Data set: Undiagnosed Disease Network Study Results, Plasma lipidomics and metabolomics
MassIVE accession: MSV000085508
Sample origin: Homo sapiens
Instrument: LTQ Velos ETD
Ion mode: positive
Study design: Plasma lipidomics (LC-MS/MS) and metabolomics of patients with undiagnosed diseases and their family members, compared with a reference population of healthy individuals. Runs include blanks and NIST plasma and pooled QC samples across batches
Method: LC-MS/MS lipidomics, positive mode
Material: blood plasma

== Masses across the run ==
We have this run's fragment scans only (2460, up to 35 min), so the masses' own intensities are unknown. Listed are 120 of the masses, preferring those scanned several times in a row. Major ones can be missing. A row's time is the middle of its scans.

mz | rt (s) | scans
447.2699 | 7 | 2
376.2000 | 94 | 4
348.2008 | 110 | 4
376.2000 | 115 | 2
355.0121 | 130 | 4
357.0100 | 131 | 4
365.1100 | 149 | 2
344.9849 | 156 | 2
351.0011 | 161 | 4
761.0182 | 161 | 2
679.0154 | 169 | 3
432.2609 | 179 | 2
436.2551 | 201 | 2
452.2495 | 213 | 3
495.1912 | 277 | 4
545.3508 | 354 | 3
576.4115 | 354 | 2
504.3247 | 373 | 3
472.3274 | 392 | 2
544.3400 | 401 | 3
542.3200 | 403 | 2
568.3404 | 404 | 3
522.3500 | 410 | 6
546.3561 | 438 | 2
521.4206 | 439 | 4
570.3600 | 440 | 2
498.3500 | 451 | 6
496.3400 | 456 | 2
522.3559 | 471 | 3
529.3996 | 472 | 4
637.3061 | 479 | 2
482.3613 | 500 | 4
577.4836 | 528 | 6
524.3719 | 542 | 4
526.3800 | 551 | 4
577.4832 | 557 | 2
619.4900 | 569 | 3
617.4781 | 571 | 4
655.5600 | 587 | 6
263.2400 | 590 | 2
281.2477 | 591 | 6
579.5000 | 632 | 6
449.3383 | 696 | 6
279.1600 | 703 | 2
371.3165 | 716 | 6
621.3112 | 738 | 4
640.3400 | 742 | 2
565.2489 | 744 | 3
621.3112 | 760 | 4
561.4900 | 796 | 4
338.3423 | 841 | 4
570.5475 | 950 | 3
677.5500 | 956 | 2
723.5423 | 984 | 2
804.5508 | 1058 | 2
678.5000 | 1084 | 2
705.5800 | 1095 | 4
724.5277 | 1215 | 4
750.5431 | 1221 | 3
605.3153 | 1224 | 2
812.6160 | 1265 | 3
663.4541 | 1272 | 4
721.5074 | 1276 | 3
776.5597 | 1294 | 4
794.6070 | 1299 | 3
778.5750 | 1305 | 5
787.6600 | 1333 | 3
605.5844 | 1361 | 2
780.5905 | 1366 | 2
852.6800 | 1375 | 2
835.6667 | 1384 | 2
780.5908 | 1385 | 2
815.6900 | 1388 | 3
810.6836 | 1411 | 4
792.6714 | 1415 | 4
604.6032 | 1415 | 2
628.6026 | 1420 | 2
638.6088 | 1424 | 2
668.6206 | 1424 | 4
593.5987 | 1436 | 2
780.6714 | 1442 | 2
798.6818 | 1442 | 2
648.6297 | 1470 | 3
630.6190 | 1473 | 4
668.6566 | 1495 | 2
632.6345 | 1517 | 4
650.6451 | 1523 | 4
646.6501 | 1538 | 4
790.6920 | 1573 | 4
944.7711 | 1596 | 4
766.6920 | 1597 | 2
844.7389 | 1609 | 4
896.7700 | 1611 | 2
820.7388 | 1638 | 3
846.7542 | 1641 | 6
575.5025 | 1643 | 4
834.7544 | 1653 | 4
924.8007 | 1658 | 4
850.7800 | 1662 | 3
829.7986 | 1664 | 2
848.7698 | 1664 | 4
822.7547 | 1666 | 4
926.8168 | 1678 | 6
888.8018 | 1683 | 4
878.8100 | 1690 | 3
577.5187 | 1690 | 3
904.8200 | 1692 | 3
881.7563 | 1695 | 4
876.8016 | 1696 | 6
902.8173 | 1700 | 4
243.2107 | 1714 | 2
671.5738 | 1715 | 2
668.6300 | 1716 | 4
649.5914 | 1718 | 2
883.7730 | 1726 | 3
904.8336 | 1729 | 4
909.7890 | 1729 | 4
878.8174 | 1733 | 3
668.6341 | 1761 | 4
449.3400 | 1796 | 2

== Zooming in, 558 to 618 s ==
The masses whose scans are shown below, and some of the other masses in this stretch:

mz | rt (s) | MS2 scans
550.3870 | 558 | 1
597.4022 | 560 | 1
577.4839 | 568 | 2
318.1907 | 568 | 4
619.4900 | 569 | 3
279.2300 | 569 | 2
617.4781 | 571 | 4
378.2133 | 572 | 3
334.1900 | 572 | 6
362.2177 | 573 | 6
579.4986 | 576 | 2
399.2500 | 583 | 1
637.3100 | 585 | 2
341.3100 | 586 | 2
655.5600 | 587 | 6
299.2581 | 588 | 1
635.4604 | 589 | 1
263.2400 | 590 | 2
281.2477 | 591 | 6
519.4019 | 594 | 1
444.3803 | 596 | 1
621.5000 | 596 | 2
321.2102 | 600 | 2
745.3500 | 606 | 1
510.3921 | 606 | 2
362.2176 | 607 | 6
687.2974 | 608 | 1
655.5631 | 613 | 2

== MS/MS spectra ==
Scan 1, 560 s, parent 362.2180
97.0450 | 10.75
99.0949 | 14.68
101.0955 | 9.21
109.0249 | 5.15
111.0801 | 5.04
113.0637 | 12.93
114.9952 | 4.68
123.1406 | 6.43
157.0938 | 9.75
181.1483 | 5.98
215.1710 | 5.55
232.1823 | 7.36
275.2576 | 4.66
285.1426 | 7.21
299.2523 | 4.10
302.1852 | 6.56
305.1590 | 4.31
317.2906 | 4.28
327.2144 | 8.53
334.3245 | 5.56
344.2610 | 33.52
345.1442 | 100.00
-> Ion formula C17H32NO7+; adduct and structure open. A better scan would help confirm this.

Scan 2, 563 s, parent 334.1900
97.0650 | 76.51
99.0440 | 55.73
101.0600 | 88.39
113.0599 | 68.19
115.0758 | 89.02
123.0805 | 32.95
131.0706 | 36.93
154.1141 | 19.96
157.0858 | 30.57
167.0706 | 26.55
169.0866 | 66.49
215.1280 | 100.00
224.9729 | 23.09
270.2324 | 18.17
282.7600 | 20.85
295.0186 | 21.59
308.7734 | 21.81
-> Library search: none. Formula: undetermined. By mass alone: 131.0706 C6H11O3+, 115.0758 C6H11O2+, 101.0600 C5H9O2+.

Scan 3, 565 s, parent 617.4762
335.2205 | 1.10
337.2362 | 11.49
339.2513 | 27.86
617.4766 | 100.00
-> Ion formula probably C36H66NaO6+.
Peaks: 339.2513: C18H36NaO4+; 617.4766: C36H66NaO6+ (precursor)

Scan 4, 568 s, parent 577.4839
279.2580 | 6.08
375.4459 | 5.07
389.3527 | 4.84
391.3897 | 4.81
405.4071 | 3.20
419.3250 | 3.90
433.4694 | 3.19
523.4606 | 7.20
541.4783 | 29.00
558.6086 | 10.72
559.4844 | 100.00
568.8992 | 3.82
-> Ion formula probably C36H65O5+. A better scan would help confirm this.

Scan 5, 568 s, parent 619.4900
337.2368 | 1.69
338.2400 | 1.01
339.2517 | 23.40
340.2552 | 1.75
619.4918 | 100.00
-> Ion formula probably C36H68NaO6+.

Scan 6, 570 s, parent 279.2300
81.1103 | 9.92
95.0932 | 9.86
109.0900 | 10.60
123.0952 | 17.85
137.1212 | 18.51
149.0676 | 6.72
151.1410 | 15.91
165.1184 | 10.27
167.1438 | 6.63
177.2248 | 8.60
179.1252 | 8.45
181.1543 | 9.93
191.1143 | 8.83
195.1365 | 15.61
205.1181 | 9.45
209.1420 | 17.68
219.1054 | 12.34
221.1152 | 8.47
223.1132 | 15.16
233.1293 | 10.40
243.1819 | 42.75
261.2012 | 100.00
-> Ion formula C18H31O2+; adduct and structure open. A better scan would help confirm this. Much of the strong signal is not assigned to this ion.

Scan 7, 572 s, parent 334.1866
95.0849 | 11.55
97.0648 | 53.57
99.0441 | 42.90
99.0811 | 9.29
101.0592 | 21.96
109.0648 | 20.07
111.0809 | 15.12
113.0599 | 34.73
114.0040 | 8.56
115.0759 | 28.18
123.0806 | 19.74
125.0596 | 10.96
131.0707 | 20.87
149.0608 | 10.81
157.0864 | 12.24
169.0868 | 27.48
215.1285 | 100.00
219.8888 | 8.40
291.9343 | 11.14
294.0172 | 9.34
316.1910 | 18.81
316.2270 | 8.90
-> Ion formula probably C15H28NO7+. The call may need more than this one scan.
Peaks: 95.0849: C7H11+; 97.0648: C6H9O+; 99.0441: C5H7O2+; 99.0811: C6H11O+; 101.0592: C5H9O2+; 109.0648: C7H9O+; 111.0809: C7H11O+; 113.0599: C6H9O2+; 115.0759: C6H11O2+; 123.0806: C8H11O+; 125.0596: C7H9O2+; 131.0707: C6H11O3+; 149.0608: C9H9O2+; 157.0864: C8H13O3+; 169.0868: C9H13O3+; 215.1285: C11H19O4+

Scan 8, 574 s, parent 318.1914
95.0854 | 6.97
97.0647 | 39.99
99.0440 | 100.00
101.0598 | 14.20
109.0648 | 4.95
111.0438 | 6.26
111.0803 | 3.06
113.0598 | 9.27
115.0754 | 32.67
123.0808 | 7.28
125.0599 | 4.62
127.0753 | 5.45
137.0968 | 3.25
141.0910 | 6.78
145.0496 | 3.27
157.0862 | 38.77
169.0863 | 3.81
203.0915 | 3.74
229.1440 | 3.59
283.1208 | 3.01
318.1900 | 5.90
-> C15H28NO6+; most likely C15H24O6 as [M+NH4]+. No structure assigned.
Chance of each structure for C15H24O6 [M+NH4]+: CC=COC1C(C2COC(C)(C)O2)OC2OC(C)(C)OC21: 0.11; not listed: 0.89
Peaks: 95.0854: C7H11+; 97.0647: C6H9O+; 99.0440: C5H7O2+; 101.0598: C5H9O2+; 109.0648: C7H9O+; 111.0438: C6H7O2+; 113.0598: C6H9O2+; 115.0754: C6H11O2+; 123.0808: C8H11O+; 125.0599: C7H9O2+; 127.0753: C7H11O2+; 141.0910: C8H13O2+; 157.0862: C8H13O3+; 318.1900: C15H28NO6+ (precursor)

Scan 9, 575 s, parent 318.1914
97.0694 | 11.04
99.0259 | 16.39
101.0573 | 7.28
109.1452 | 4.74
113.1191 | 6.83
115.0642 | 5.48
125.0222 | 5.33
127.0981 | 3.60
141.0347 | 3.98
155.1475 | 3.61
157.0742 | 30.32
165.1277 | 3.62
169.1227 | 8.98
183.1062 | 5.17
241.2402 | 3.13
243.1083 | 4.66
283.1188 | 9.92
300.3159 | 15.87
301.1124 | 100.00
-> Ion formula C15H28NO6+; adduct and structure open. A better scan would help confirm this. Much of the strong signal is not assigned to this ion.

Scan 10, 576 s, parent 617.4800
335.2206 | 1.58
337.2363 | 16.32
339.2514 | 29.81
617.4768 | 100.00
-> Ion formula probably C36H66NaO6+.
Peaks: 339.2514: C18H36NaO4+; 617.4768: C36H66NaO6+ (precursor)

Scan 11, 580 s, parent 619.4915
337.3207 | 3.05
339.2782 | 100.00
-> Ion formula probably C36H68NaO6+. A better scan would help confirm this.

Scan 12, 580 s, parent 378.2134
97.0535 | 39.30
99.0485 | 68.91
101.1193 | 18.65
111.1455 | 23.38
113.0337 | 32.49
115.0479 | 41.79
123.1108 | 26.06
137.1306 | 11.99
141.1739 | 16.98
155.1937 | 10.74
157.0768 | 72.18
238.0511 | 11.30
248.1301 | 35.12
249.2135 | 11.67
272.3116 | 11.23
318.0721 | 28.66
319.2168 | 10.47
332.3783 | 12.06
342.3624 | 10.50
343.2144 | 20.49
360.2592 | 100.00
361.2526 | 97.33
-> Ion formula probably C17H32NO8+. A better scan would help confirm this.

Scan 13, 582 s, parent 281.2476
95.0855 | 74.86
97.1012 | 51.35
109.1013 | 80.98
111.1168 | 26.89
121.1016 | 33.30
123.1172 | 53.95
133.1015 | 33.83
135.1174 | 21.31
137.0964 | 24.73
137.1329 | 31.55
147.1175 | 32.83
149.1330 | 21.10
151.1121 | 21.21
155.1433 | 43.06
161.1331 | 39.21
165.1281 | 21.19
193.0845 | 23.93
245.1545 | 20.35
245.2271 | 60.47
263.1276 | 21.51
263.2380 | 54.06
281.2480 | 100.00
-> Ion formula C18H33O2+; adduct and structure open.
Peaks: 95.0855: C7H11+; 97.1012: C7H13+; 109.1013: C8H13+; 111.1168: C8H15+; 121.1016: C9H13+; 123.1172: C9H15+; 133.1015: C10H13+; 135.1174: C10H15+; 137.0964: C9H13O+; 137.1329: C10H17+; 147.1175: C11H15+; 149.1330: C11H17+; 151.1121: C10H15O+; 155.1433: C10H19O+; 165.1281: C11H17O+; 245.2271: C18H29+ loss of 2 H2O; 263.2380: C18H31O+ loss of H2O; 281.2480: C18H33O2+ (precursor)

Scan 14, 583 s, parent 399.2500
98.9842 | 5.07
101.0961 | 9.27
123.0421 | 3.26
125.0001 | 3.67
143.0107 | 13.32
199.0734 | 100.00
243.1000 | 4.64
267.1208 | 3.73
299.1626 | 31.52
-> Putatively Tri(butoxyethyl)phosphate (C18H39O7P, [M+H]+): CCCCOCCOP(=O)(OCCOCCCC)OCCOCCCC.
Peaks: 98.9842: H4O4P+; 101.0961: C6H13O+ (*CCOCCCC); 125.0001: C2H6O4P+; 143.0107: C2H8O5P+; 199.0734: C6H16O5P+; 243.1000: C8H20O6P+; 299.1626: C12H28O6P+ (*OP(=O)(OCCOCCCC)OCCOCCCC)

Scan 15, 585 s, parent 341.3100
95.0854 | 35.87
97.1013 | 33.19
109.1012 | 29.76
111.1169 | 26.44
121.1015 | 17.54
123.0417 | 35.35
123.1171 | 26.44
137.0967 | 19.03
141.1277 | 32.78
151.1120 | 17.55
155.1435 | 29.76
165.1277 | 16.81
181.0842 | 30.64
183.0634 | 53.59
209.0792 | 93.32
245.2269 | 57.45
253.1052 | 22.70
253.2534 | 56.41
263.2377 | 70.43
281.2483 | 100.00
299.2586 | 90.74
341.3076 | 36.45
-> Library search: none. Formula: undetermined. By mass alone: 141.1277 C9H17O+, 137.0967 C9H13O+, 123.1171 C9H15+, 121.1015 C9H13+, 111.1169 C8H15+, 109.1012 C8H13+, 97.1013 C7H13+, 95.0854 C7H11+.

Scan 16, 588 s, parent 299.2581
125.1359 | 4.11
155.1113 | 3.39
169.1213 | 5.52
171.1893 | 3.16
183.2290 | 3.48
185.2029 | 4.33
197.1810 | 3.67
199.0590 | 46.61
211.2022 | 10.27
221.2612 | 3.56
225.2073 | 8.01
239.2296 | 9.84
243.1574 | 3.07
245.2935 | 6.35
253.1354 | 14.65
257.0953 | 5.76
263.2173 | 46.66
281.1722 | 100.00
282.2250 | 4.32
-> Ion formula probably C18H35O3+. Much of the strong signal is not assigned to this ion.

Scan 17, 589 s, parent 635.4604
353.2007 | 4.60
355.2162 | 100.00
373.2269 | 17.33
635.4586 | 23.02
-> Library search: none. Candidate ion formulas, none certain: C43H59N2O2+, score 0.18.

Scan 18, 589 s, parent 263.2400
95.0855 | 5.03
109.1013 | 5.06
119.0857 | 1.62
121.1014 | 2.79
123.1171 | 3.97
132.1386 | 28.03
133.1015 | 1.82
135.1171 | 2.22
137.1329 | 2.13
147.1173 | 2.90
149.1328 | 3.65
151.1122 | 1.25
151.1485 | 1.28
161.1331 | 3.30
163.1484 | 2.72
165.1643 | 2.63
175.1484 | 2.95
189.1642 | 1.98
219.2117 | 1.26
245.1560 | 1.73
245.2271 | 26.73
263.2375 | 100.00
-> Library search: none. Formula: undetermined.

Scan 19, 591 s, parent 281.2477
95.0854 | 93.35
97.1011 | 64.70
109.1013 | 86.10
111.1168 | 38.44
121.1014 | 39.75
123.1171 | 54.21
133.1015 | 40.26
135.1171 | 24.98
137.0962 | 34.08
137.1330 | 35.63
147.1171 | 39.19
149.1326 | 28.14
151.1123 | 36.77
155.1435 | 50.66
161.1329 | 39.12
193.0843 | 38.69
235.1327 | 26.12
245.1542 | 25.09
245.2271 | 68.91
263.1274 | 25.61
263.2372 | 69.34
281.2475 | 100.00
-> Ion formula C18H33O2+; adduct and structure open.
Peaks: 95.0854: C7H11+; 97.1011: C7H13+; 109.1013: C8H13+; 111.1168: C8H15+; 121.1014: C9H13+; 123.1171: C9H15+; 133.1015: C10H13+; 135.1171: C10H15+; 137.0962: C9H13O+; 137.1330: C10H17+; 147.1171: C11H15+; 149.1326: C11H17+; 151.1123: C10H15O+; 155.1435: C10H19O+; 245.2271: C18H29+ loss of 2 H2O; 263.2372: C18H31O+ loss of H2O; 281.2475: C18H33O2+ (precursor)

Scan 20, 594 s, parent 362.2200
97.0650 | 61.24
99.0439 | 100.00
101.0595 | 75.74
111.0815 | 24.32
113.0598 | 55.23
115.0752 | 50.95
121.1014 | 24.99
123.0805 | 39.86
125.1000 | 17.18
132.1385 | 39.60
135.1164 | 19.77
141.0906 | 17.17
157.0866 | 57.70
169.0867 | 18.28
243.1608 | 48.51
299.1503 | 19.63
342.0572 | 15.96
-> Ion formula C17H32NO7+; adduct and structure open.
Peaks: 97.0650: C6H9O+; 99.0439: C5H7O2+; 101.0595: C5H9O2+; 111.0815: C7H11O+; 113.0598: C6H9O2+; 115.0752: C6H11O2+; 121.1014: C9H13+; 123.0805: C8H11O+; 135.1164: C10H15+; 141.0906: C8H13O2+; 157.0866: C8H13O3+; 169.0867: C9H13O3+; 243.1608: C13H23O4+; 299.1503: C15H23O6+

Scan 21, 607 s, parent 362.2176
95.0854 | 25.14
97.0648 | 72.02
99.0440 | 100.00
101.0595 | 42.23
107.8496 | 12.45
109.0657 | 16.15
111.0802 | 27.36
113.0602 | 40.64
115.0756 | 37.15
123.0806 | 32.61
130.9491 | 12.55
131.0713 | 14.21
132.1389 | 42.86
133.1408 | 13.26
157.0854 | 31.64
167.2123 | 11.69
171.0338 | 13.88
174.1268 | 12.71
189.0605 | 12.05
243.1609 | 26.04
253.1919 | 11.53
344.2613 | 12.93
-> Ion formula C17H32NO7+; adduct and structure open.
Peaks: 95.0854: C7H11+; 97.0648: C6H9O+; 99.0440: C5H7O2+; 101.0595: C5H9O2+; 109.0657: C7H9O+; 111.0802: C7H11O+; 113.0602: C6H9O2+; 115.0756: C6H11O2+; 123.0806: C8H11O+; 131.0713: C6H11O3+; 157.0854: C8H13O3+; 243.1609: C16H21NO+•

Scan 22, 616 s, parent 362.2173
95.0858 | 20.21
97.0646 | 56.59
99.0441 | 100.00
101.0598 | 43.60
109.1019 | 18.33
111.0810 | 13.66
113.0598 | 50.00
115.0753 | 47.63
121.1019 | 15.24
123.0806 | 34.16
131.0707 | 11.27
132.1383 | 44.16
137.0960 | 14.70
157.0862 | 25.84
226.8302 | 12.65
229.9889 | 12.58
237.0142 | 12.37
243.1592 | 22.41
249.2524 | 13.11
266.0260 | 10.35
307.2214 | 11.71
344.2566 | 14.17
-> Ion formula C17H32NO7+; adduct and structure open.
Peaks: 95.0858: C7H11+; 97.0646: C6H9O+; 99.0441: C5H7O2+; 101.0598: C5H9O2+; 109.1019: C8H13+; 111.0810: C7H11O+; 113.0598: C6H9O2+; 115.0753: C6H11O2+; 121.1019: C9H13+; 123.0806: C8H11O+; 131.0707: C6H11O3+; 137.0960: C9H13O+; 157.0862: C8H13O3+; 243.1592: C13H23O4+

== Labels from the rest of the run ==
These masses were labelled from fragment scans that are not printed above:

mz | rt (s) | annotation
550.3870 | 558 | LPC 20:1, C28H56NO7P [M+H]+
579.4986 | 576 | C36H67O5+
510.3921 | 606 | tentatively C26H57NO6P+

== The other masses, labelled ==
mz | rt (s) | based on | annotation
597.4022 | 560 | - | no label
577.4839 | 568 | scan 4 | tentatively C36H65O5+
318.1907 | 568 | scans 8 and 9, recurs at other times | probably C15H24O6 [M+NH4]+ (perhaps background, or a peak's tail)
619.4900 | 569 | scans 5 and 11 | tentatively C36H68NaO6+
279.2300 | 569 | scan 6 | probably C18H31O2+ (the spectrum may be mixed)
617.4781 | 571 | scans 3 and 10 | tentatively C36H66NaO6+
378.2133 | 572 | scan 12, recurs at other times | tentatively C17H32NO8+ (perhaps background, or a peak's tail)
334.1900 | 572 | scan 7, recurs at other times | tentatively C15H28NO7+ (perhaps background, or a peak's tail)
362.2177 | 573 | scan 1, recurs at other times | probably C17H32NO7+ (perhaps background, or a peak's tail)
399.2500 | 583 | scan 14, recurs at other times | putatively Tri(butoxyethyl)phosphate, C18H39O7P [M+H]+, usually a lab contaminant (perhaps background, or a peak's tail)
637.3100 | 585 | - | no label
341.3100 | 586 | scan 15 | no label
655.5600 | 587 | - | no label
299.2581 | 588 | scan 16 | tentatively C18H35O3+ (the spectrum may be mixed)
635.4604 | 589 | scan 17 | no label
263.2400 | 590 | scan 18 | no label
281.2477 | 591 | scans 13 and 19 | C18H33O2+
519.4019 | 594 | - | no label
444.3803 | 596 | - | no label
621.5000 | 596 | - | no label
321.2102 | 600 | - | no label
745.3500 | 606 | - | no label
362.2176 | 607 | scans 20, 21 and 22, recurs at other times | C17H32NO7+ (perhaps background, or a peak's tail)
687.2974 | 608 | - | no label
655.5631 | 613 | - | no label